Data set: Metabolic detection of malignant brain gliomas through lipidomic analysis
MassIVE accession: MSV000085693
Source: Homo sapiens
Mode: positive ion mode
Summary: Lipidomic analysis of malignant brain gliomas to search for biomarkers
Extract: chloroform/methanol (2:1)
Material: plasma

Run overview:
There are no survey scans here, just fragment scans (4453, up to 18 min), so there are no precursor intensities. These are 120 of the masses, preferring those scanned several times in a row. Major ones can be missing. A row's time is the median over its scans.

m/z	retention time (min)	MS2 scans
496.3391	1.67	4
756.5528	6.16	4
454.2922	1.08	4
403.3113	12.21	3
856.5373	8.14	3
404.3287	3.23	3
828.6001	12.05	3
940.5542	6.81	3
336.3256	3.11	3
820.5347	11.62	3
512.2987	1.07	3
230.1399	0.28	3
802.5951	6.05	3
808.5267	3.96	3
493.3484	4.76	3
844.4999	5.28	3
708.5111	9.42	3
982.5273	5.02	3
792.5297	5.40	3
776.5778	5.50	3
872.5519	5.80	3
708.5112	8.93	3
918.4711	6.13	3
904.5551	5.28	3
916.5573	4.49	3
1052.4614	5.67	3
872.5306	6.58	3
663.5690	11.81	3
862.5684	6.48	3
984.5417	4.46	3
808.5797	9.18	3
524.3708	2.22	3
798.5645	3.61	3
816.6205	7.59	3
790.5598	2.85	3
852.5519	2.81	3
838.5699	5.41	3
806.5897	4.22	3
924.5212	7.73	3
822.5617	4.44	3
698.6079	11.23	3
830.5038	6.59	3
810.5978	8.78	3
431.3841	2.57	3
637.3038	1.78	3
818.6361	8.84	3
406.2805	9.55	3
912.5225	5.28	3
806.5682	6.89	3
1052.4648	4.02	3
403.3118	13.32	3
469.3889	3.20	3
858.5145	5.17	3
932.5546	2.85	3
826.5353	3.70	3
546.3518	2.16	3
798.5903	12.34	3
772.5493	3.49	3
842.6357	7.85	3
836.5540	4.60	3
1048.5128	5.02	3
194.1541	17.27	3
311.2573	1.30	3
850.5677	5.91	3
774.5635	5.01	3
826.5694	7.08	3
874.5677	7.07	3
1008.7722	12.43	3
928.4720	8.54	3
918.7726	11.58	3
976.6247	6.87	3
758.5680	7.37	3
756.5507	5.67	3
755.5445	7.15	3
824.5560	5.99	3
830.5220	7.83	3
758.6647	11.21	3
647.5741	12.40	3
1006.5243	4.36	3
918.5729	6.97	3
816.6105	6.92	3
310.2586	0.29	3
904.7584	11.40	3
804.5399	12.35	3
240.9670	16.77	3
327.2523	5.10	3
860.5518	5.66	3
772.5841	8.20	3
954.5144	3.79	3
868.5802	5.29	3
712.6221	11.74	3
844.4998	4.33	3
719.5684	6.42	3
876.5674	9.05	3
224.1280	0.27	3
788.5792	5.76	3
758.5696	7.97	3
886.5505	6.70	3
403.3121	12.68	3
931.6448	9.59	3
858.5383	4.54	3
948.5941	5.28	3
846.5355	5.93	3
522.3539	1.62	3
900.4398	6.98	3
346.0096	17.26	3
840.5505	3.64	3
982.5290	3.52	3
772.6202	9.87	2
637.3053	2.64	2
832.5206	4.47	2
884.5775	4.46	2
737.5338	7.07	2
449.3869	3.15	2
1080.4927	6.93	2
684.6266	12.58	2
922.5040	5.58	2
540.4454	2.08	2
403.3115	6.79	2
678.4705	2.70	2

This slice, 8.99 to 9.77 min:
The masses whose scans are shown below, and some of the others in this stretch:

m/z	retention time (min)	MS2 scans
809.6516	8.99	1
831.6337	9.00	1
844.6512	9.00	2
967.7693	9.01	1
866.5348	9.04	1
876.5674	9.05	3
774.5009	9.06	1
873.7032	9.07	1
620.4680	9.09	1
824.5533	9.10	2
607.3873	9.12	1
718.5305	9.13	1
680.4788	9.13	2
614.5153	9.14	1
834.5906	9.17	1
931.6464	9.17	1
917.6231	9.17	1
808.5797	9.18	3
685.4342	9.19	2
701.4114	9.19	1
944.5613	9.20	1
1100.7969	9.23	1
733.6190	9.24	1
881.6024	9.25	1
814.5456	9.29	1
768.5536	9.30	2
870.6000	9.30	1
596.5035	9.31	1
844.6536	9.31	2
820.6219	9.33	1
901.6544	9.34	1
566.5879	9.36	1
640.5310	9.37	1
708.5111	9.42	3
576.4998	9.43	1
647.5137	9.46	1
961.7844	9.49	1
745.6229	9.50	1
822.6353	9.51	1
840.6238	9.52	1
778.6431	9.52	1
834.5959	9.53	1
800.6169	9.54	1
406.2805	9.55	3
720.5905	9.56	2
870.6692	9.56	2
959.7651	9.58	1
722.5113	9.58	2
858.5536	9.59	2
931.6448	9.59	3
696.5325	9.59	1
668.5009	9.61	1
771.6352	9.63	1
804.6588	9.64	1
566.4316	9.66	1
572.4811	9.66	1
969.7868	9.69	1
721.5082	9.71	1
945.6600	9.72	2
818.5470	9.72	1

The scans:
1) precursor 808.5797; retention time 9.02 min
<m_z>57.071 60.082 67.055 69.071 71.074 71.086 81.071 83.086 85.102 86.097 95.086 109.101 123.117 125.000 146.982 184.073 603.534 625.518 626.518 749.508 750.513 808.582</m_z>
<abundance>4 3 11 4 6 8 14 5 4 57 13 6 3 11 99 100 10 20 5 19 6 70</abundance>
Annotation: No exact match. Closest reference: PC 34:1 ([M+Na]+ 782.5670), shifted by +26.0157 (+C2H2). (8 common, 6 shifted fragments) That gives C44H84NO8P ([M+Na]+). The link is tentative.
Assigned peaks:
  m/z 808.582 C44H84NNaO8P+ precursor
  m/z 749.508 C41H75NaO8P+ (C3H9N lost)
  m/z 146.982 C2H5NaO4P+
  m/z 123.117 C9H15+
  m/z 109.101 C8H13+
  m/z 95.086 C7H11+
  m/z 86.097 C5H12N+
  m/z 83.086 C6H11+
  m/z 81.071 C6H9+
  m/z 71.086 C5H11+

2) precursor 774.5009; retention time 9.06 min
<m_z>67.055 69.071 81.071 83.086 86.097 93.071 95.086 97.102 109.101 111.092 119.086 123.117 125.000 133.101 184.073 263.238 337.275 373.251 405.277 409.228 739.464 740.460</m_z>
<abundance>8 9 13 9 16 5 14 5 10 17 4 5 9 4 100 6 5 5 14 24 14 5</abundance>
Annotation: PC 36:8, C44H72NO8P, [M+H]+; phosphatidylcholine by its class-specific fragments.
Assigned peaks:
  m/z 405.277 C21H42O5P+
  m/z 337.275 C21H37O3+
  m/z 263.238 C18H31O+
  m/z 133.101 C10H13+
  m/z 125.000 C2H6O4P+
  m/z 123.117 C9H15+
  m/z 119.086 C9H11+
  m/z 109.101 C8H13+
  m/z 97.102 C7H13+
  m/z 95.086 C7H11+
  m/z 93.071 C7H9+
  m/z 86.097 C5H12N+
  m/z 83.086 C6H11+
  m/z 81.071 C6H9+
  m/z 69.071 C5H9+
  m/z 67.055 C5H7+

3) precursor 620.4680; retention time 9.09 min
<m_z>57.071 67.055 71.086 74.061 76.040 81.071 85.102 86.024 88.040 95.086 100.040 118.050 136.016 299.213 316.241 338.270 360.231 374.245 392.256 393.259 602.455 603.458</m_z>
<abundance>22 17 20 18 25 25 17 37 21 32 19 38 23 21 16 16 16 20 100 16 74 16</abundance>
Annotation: Level 4: C33H66NO7P | [M+H]+.
Assigned peaks:
  m/z 602.455 C33H65NO6P+ (H2O lost)
  m/z 392.256 C19H39NO5P+
  m/z 374.245 C19H37NO4P+
  m/z 360.231 C18H35NO4P+
  m/z 338.270 C20H36NO3+
  m/z 136.016 C3H7NO3P+
  m/z 118.050 C4H8NO3+
  m/z 100.040 C4H6NO2+
  m/z 95.086 C7H11+
  m/z 88.040 C3H6NO2+
  m/z 86.024 C3H4NO2+
  m/z 85.102 C6H13+
  m/z 81.071 C6H9+
  m/z 76.040 C2H6NO2+
  m/z 74.061 C3H8NO+
  m/z 71.086 C5H11+
  m/z 67.055 C5H7+
  m/z 57.071 C4H9+

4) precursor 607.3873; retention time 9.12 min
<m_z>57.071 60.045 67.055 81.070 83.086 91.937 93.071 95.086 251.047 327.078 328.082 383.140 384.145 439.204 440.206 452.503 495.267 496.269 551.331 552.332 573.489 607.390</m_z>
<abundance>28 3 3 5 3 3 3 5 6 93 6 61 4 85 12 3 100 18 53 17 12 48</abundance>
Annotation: Ion C38H56O4P+, likely [M+H]+ of C38H55O4P; structure open. Likely class: Organic phosphoric acids and derivatives.
Ranked candidates for C38H55O4P [M+H]+:
  CC(C)(C)c1ccc(OP(=O)(Oc2ccc(C(C)(C)C)cc2C(C)(C)C)Oc2ccc(C(C)(C)C)cc2C(C)(C)C)cc1 (in silico), p=15%
  (2-tert-butylphenyl) bis(2,4-ditert-butylphenyl) phosphate, CC(C)(C)c1ccc(OP(=O)(Oc2ccccc2C(C)(C)C)Oc2ccc(C(C)(C)C)cc2C(C)(C)C)c(C(C)(C)C)c1, p=14%
  not listed, p=71%
Assigned peaks:
  m/z 607.390 C38H56O4P+ precursor
  m/z 551.331 C34H48O4P+ (C4H8 lost)
  m/z 495.267 C30H40O4P+ (C8H16 lost)
  m/z 439.204 C26H32O4P+ (C12H24 lost)
  m/z 383.140 C22H24O4P+
  m/z 327.078 C18H16O4P+
  m/z 251.047 C12H12O4P+
  m/z 95.086 C7H11+
  m/z 81.070 C6H9+
  m/z 57.071 C4H9+

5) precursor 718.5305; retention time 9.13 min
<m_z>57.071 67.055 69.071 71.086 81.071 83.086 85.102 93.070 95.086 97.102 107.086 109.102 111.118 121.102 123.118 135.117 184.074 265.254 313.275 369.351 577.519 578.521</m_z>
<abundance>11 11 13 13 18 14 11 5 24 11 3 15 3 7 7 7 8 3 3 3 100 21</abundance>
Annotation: The ion is C39H77NO8P+. Likely class: Glycerophospholipids.
Assigned peaks:
  m/z 577.519 C37H69O4+ (C2H8NO4P lost)
  m/z 135.117 C10H15+
  m/z 123.118 C9H15+
  m/z 121.102 C9H13+
  m/z 109.102 C8H13+
  m/z 97.102 C7H13+
  m/z 95.086 C7H11+
  m/z 93.070 C7H9+
  m/z 85.102 C6H13+
  m/z 83.086 C6H11+
  m/z 81.071 C6H9+
  m/z 71.086 C5H11+
  m/z 69.071 C5H9+
  m/z 67.055 C5H7+
  m/z 57.071 C4H9+

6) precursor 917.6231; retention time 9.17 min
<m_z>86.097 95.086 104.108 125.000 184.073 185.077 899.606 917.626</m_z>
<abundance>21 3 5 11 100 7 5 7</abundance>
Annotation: By mass alone: 104.108 C5H14NO+, 86.097 C5H12N+.

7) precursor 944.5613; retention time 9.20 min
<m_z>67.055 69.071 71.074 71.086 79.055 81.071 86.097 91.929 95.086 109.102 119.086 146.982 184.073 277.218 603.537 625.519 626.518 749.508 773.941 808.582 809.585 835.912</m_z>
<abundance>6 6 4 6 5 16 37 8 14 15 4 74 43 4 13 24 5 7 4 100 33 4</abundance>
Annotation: By mass alone: 109.102 C8H13+, 95.086 C7H11+, 86.097 C5H12N+, 81.071 C6H9+, 71.086 C5H11+, 69.071 C5H9+, 67.055 C5H7+.

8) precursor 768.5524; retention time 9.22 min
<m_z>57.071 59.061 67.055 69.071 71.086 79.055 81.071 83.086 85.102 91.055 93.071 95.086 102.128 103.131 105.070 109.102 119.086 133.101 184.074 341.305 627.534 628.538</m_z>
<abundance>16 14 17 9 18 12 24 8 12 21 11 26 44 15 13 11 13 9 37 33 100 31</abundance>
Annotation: The ion is C43H79NO8P+.
Assigned peaks:
  m/z 627.534 C41H71O4+ (C2H8NO4P lost)
  m/z 341.305 C21H41O3+
  m/z 133.101 C10H13+
  m/z 119.086 C9H11+
  m/z 109.102 C8H13+
  m/z 105.070 C8H9+
  m/z 102.128 C6H16N+
  m/z 95.086 C7H11+
  m/z 93.071 C7H9+
  m/z 91.055 C7H7+
  m/z 85.102 C6H13+
  m/z 83.086 C6H11+
  m/z 81.071 C6H9+
  m/z 79.055 C6H7+
  m/z 71.086 C5H11+
  m/z 69.071 C5H9+
  m/z 67.055 C5H7+
  m/z 57.071 C4H9+

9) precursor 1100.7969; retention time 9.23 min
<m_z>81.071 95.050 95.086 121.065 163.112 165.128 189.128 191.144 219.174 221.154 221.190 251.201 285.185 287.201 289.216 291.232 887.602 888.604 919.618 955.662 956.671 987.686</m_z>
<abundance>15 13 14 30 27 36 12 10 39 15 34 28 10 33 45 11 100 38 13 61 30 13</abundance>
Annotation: By mass alone: 95.086 C7H11+, 81.071 C6H9+.

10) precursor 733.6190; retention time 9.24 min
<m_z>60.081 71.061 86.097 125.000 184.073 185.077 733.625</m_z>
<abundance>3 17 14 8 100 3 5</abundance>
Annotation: Lipid: SM 36:0;O2 (C41H85N2O6P, [M+H]+).
Assigned peaks:
  m/z 733.625 C41H86N2O6P+ precursor
  m/z 125.000 C2H6O4P+
  m/z 86.097 C5H12N+
  m/z 71.061 C3H7N2+

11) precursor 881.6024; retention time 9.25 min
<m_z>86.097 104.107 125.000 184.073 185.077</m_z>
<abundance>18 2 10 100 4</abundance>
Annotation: A weak lead: PC 40:7;O2, C48H82NO10P, [M+NH4]+.
Assigned peaks:
  m/z 125.000 C2H6O4P+
  m/z 86.097 C5H12N+

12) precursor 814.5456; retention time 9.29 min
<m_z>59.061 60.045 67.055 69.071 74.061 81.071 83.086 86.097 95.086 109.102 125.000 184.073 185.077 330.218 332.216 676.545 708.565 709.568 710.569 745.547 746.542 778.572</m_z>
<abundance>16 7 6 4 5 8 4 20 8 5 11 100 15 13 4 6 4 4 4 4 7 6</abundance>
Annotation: By mass alone: 95.086 C7H11+, 86.097 C5H12N+, 81.071 C6H9+, 74.061 C3H8NO+, 67.055 C5H7+, 60.045 C2H6NO+, 59.061 C2H7N2+.

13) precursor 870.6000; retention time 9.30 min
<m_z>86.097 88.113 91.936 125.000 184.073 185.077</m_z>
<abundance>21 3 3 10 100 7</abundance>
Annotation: Best ion formula, uncertain: C51H85NO8P+. This scan alone may not settle the call.
Assigned peaks:
  m/z 125.000 C2H6O4P+
  m/z 86.097 C5H12N+

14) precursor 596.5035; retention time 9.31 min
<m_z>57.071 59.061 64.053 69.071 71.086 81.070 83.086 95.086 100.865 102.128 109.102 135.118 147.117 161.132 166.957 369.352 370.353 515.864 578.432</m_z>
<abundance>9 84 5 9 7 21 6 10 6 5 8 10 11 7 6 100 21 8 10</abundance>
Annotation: By mass alone: 147.117 C11H15+, 135.118 C10H15+, 109.102 C8H13+, 102.128 C6H16N+, 95.086 C7H11+, 83.086 C6H11+, 81.070 C6H9+, 71.086 C5H11+, 69.071 C5H9+, 59.061 C2H7N2+, 57.071 C4H9+.

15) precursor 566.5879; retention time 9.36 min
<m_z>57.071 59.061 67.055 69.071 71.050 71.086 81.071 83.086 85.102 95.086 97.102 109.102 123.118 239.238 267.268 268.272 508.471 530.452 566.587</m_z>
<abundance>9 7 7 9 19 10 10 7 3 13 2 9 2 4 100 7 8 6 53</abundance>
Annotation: Ranked ion formulas (unconfirmed): C37H76NO2+, score 0.63. If right, neutral C37H75NO2, [M+H]+. If C37H76NO2+: assigned ions: 267.268 C18H35O+, 109.102 C8H13+, 95.086 C7H11+, 83.086 C6H11+, 81.071 C6H9+, 71.086 C5H11+, 71.050 C4H7O+, 69.071 C5H9+, 67.055 C5H7+, 57.071 C4H9+.

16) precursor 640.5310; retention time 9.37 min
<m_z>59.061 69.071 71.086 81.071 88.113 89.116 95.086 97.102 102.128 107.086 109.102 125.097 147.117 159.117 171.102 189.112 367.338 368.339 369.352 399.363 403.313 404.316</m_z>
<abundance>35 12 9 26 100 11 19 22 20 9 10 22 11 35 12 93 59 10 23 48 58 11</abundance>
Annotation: Best ion formula, uncertain: C41H70NO4+. This scan alone may not settle the call.
Assigned peaks:
  m/z 399.363 C28H47O+
  m/z 369.352 C27H45+
  m/z 367.338 C27H43+
  m/z 189.112 C9H17O4+
  m/z 171.102 C9H15O3+
  m/z 159.117 C12H15+
  m/z 147.117 C11H15+
  m/z 125.097 C8H13O+
  m/z 109.102 C8H13+
  m/z 107.086 C8H11+
  m/z 97.102 C7H13+
  m/z 95.086 C7H11+
  m/z 81.071 C6H9+
  m/z 71.086 C5H11+
  m/z 69.071 C5H9+

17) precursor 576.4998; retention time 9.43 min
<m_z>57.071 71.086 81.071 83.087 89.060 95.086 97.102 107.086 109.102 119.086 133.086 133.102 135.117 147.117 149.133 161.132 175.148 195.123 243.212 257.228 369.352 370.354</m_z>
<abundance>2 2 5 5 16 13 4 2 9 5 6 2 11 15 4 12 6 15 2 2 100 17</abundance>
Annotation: Ion C36H66NO4+, likely [M+NH4]+ of C36H62O4; structure open.
Ranked candidates for C36H62O4 [M+NH4]+:
  CC(C)CCCC(C)C1CCC2C3CC=C4CC(OC(=O)OCCCCCCCCO)CCC4(C)C3CCC12C, p=6%
  CC(C)CCCC(C)C1CCC2C3CC=C4CC(OCCCC(=O)OC(C)(C)CCO)CCC4(C)C3CCC12C, p=3%
  CCCCOCCOCCC(=O)OC1CCC2(C)C(=CCC3C2CCC2(C)C(C(C)CCCC(C)C)CCC32)C1 (in silico), p=3%
  not listed, p=88%
Assigned peaks:
  m/z 369.352 C27H45+
  m/z 175.148 C13H19+
  m/z 161.132 C12H17+
  m/z 149.133 C11H17+
  m/z 147.117 C11H15+
  m/z 135.117 C10H15+
  m/z 119.086 C9H11+
  m/z 109.102 C8H13+
  m/z 95.086 C7H11+
  m/z 83.087 C6H11+
  m/z 81.071 C6H9+

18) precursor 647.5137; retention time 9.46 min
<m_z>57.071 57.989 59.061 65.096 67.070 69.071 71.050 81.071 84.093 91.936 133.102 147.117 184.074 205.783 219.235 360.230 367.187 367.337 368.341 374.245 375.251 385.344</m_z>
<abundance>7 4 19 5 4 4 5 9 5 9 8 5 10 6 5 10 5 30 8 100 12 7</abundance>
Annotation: Best ion formula, uncertain: C35H72N2O6P+.
Assigned peaks:
  m/z 385.344 C22H45N2O3+
  m/z 374.245 C19H37NO4P+
  m/z 360.230 C18H35NO4P+
  m/z 147.117 C11H15+
  m/z 133.102 C10H13+
  m/z 81.071 C6H9+
  m/z 71.050 C4H7O+
  m/z 69.071 C5H9+
  m/z 59.061 C2H7N2+
  m/z 57.071 C4H9+

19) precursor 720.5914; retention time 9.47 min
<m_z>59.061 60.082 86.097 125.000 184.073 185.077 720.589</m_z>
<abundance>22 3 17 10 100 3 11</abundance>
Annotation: ether phosphatidylcholine; PC O-32:0; C40H82NO7P; [M+H]+. Sum composition; the individual chains are not resolved.
Assigned peaks:
  m/z 720.589 C40H83NO7P+ precursor
  m/z 125.000 C2H6O4P+
  m/z 86.097 C5H12N+

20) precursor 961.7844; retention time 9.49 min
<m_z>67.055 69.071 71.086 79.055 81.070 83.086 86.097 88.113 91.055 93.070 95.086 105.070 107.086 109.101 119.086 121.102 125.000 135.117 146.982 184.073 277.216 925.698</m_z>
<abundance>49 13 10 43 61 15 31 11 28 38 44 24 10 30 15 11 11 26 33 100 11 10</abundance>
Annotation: By mass alone: 135.117 C10H15+, 121.102 C9H13+, 119.086 C9H11+, 109.101 C8H13+, 107.086 C8H11+, 105.070 C8H9+, 95.086 C7H11+, 93.070 C7H9+, 91.055 C7H7+, 88.113 C5H14N+, 86.097 C5H12N+, 83.086 C6H11+, 81.070 C6H9+, 79.055 C6H7+, 71.086 C5H11+, 69.071 C5H9+, 67.055 C5H7+. Commonly read as 91.055 (benzyl or tropylium), though other structures fit.

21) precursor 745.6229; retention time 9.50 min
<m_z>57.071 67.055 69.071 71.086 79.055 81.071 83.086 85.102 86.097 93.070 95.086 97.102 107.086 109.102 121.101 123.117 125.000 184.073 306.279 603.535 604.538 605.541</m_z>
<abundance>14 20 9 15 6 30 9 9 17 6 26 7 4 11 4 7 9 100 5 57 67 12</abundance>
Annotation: [M+H]+ of SM 37:1;O2, C42H85N2O6P (rule-based lipid annotation).
Assigned peaks:
  m/z 306.279 C20H36NO+
  m/z 125.000 C2H6O4P+
  m/z 123.117 C9H15+
  m/z 109.102 C8H13+
  m/z 97.102 C7H13+
  m/z 95.086 C7H11+
  m/z 93.070 C7H9+
  m/z 86.097 C5H12N+
  m/z 85.102 C6H13+
  m/z 83.086 C6H11+
  m/z 81.071 C6H9+
  m/z 79.055 C6H7+
  m/z 71.086 C5H11+
  m/z 69.071 C5H9+
  m/z 67.055 C5H7+
  m/z 57.071 C4H9+

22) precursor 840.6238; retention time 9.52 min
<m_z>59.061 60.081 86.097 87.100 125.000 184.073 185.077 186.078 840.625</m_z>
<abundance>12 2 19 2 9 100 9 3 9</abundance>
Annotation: By mass alone: 86.097 C5H12N+, 59.061 C2H7N2+.

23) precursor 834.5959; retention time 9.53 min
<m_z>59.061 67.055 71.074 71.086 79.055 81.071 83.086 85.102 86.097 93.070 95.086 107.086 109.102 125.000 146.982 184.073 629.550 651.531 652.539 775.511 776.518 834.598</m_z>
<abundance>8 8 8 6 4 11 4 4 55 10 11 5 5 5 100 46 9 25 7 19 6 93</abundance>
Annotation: The ion is C46H86NNaO8P+.
Assigned peaks:
  m/z 834.598 C46H86NNaO8P+ precursor
  m/z 776.518 C42H76NNaO8P+ (C4H10 lost)
  m/z 652.539 C37H76NNaO4P+ (C9H10O4 lost)
  m/z 146.982 C2H5NaO4P+
  m/z 109.102 C8H13+
  m/z 107.086 C8H11+
  m/z 95.086 C7H11+
  m/z 93.070 C7H9+
  m/z 86.097 C5H12N+
  m/z 85.102 C6H13+
  m/z 81.071 C6H9+
  m/z 79.055 C6H7+
  m/z 71.086 C5H11+
  m/z 67.055 C5H7+

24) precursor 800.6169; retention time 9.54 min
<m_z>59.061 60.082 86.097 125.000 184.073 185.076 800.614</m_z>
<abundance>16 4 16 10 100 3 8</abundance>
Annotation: The ion is C45H87NO8P+. Likely class: Glycerophospholipids.
Assigned peaks:
  m/z 800.614 C45H87NO8P+ precursor
  m/z 125.000 C2H6O4P+
  m/z 86.097 C5H12N+

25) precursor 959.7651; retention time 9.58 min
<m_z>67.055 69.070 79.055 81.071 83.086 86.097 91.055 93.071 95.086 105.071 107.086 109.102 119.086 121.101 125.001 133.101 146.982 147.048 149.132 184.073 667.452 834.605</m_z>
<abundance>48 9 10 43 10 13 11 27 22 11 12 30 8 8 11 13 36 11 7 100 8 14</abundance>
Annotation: By mass alone: 149.132 C11H17+, 133.101 C10H13+, 121.101 C9H13+, 119.086 C9H11+, 109.102 C8H13+, 107.086 C8H11+, 105.071 C8H9+, 95.086 C7H11+, 93.071 C7H9+, 91.055 C7H7+, 86.097 C5H12N+, 83.086 C6H11+, 81.071 C6H9+, 79.055 C6H7+, 69.070 C5H9+, 67.055 C5H7+.

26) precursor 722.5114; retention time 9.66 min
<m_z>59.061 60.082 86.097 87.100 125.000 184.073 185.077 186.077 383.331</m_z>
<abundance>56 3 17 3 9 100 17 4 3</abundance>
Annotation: Formula only (level 4): ion C41H73NO7P+; adduct uncertain.
Assigned peaks:
  m/z 125.000 C2H6O4P+
  m/z 86.097 C5H12N+

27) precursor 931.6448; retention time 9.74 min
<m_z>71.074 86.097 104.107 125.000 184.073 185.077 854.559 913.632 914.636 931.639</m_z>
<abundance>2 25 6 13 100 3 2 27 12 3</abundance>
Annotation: By mass alone: 104.107 C5H14NO+, 86.097 C5H12N+.

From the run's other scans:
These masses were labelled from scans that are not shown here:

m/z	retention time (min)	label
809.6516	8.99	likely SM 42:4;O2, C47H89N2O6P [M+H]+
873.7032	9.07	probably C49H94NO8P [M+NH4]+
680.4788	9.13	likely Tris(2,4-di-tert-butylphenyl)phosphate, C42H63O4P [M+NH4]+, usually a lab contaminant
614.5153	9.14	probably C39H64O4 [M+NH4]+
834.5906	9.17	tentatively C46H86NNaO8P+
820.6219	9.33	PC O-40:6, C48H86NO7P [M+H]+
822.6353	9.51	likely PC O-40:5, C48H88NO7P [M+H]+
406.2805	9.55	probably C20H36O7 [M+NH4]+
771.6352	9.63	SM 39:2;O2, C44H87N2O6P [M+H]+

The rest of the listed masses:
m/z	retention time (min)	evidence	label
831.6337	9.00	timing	probably [M+Na]+ of the molecule that gives 809.6516 (likely SM 42:4;O2)
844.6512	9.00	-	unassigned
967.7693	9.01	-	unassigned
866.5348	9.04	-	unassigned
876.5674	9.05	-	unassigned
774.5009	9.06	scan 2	PC 36:8, C44H72NO8P [M+H]+
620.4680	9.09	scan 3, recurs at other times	probably C33H66NO7P [M+H]+ (perhaps background, or a peak's tail)
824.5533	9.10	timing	probably [M+K]+ of the molecule that gives 808.5797 (C44H84NO8P)
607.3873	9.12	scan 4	probably C38H55O4P [M+H]+
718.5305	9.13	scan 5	C39H77NO8P+
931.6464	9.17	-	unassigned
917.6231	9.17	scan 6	unassigned
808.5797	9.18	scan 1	probably C44H84NO8P [M+Na]+
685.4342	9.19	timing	probably [M+Na]+ of the molecule that gives 680.4788 (likely Tris(2,4-di-tert-butylphenyl)phosphate), usually a lab contaminant
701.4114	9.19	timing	probably [M+K]+ of the molecule that gives 680.4788 (likely Tris(2,4-di-tert-butylphenyl)phosphate), usually a lab contaminant
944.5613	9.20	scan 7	unassigned
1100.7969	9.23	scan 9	unassigned
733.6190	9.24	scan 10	SM 36:0;O2, C41H85N2O6P [M+H]+
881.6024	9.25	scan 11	tentatively PC 40:7;O2, C48H82NO10P [M+NH4]+
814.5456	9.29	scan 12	unassigned
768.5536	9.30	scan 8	C43H79NO8P+
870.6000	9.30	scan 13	tentatively C51H85NO8P+
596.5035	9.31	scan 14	unassigned
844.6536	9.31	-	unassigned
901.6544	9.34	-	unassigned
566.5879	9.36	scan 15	unassigned
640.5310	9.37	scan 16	tentatively C41H70NO4+
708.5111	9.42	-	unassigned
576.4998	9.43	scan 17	probably C36H62O4 [M+NH4]+
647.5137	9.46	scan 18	tentatively C35H72N2O6P+
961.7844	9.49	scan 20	unassigned
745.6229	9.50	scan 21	SM 37:1;O2, C42H85N2O6P [M+H]+
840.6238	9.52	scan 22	unassigned
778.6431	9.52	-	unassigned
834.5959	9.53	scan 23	C46H86NNaO8P+
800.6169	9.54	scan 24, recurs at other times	C45H87NO8P+ (perhaps background, or a peak's tail)
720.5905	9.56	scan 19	PC O-32:0, C40H82NO7P [M+H]+
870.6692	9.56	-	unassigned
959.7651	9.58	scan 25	unassigned
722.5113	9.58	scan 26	C41H73NO7P+
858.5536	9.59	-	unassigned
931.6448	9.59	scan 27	unassigned
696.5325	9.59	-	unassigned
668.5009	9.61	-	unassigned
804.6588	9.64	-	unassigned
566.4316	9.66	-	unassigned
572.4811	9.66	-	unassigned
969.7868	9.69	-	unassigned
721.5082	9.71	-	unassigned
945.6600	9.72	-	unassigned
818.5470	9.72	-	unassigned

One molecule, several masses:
- At 8.99 min, 2 masses probably come from one molecule, likely SM 42:4;O2 (C47H89N2O6P): 809.6516 [M+H]+ and 831.6337 [M+Na]+.
- At 9.13 min, 3 masses probably come from one molecule, likely Tris(2,4-di-tert-butylphenyl)phosphate (C42H63O4P), usually a lab contaminant: 680.4788 [M+NH4]+, 685.4342 [M+Na]+ and 701.4114 [M+K]+.
- At 9.18 min, 2 masses probably come from one molecule, C44H84NO8P: 808.5797 [M+Na]+ and 824.5533 [M+K]+.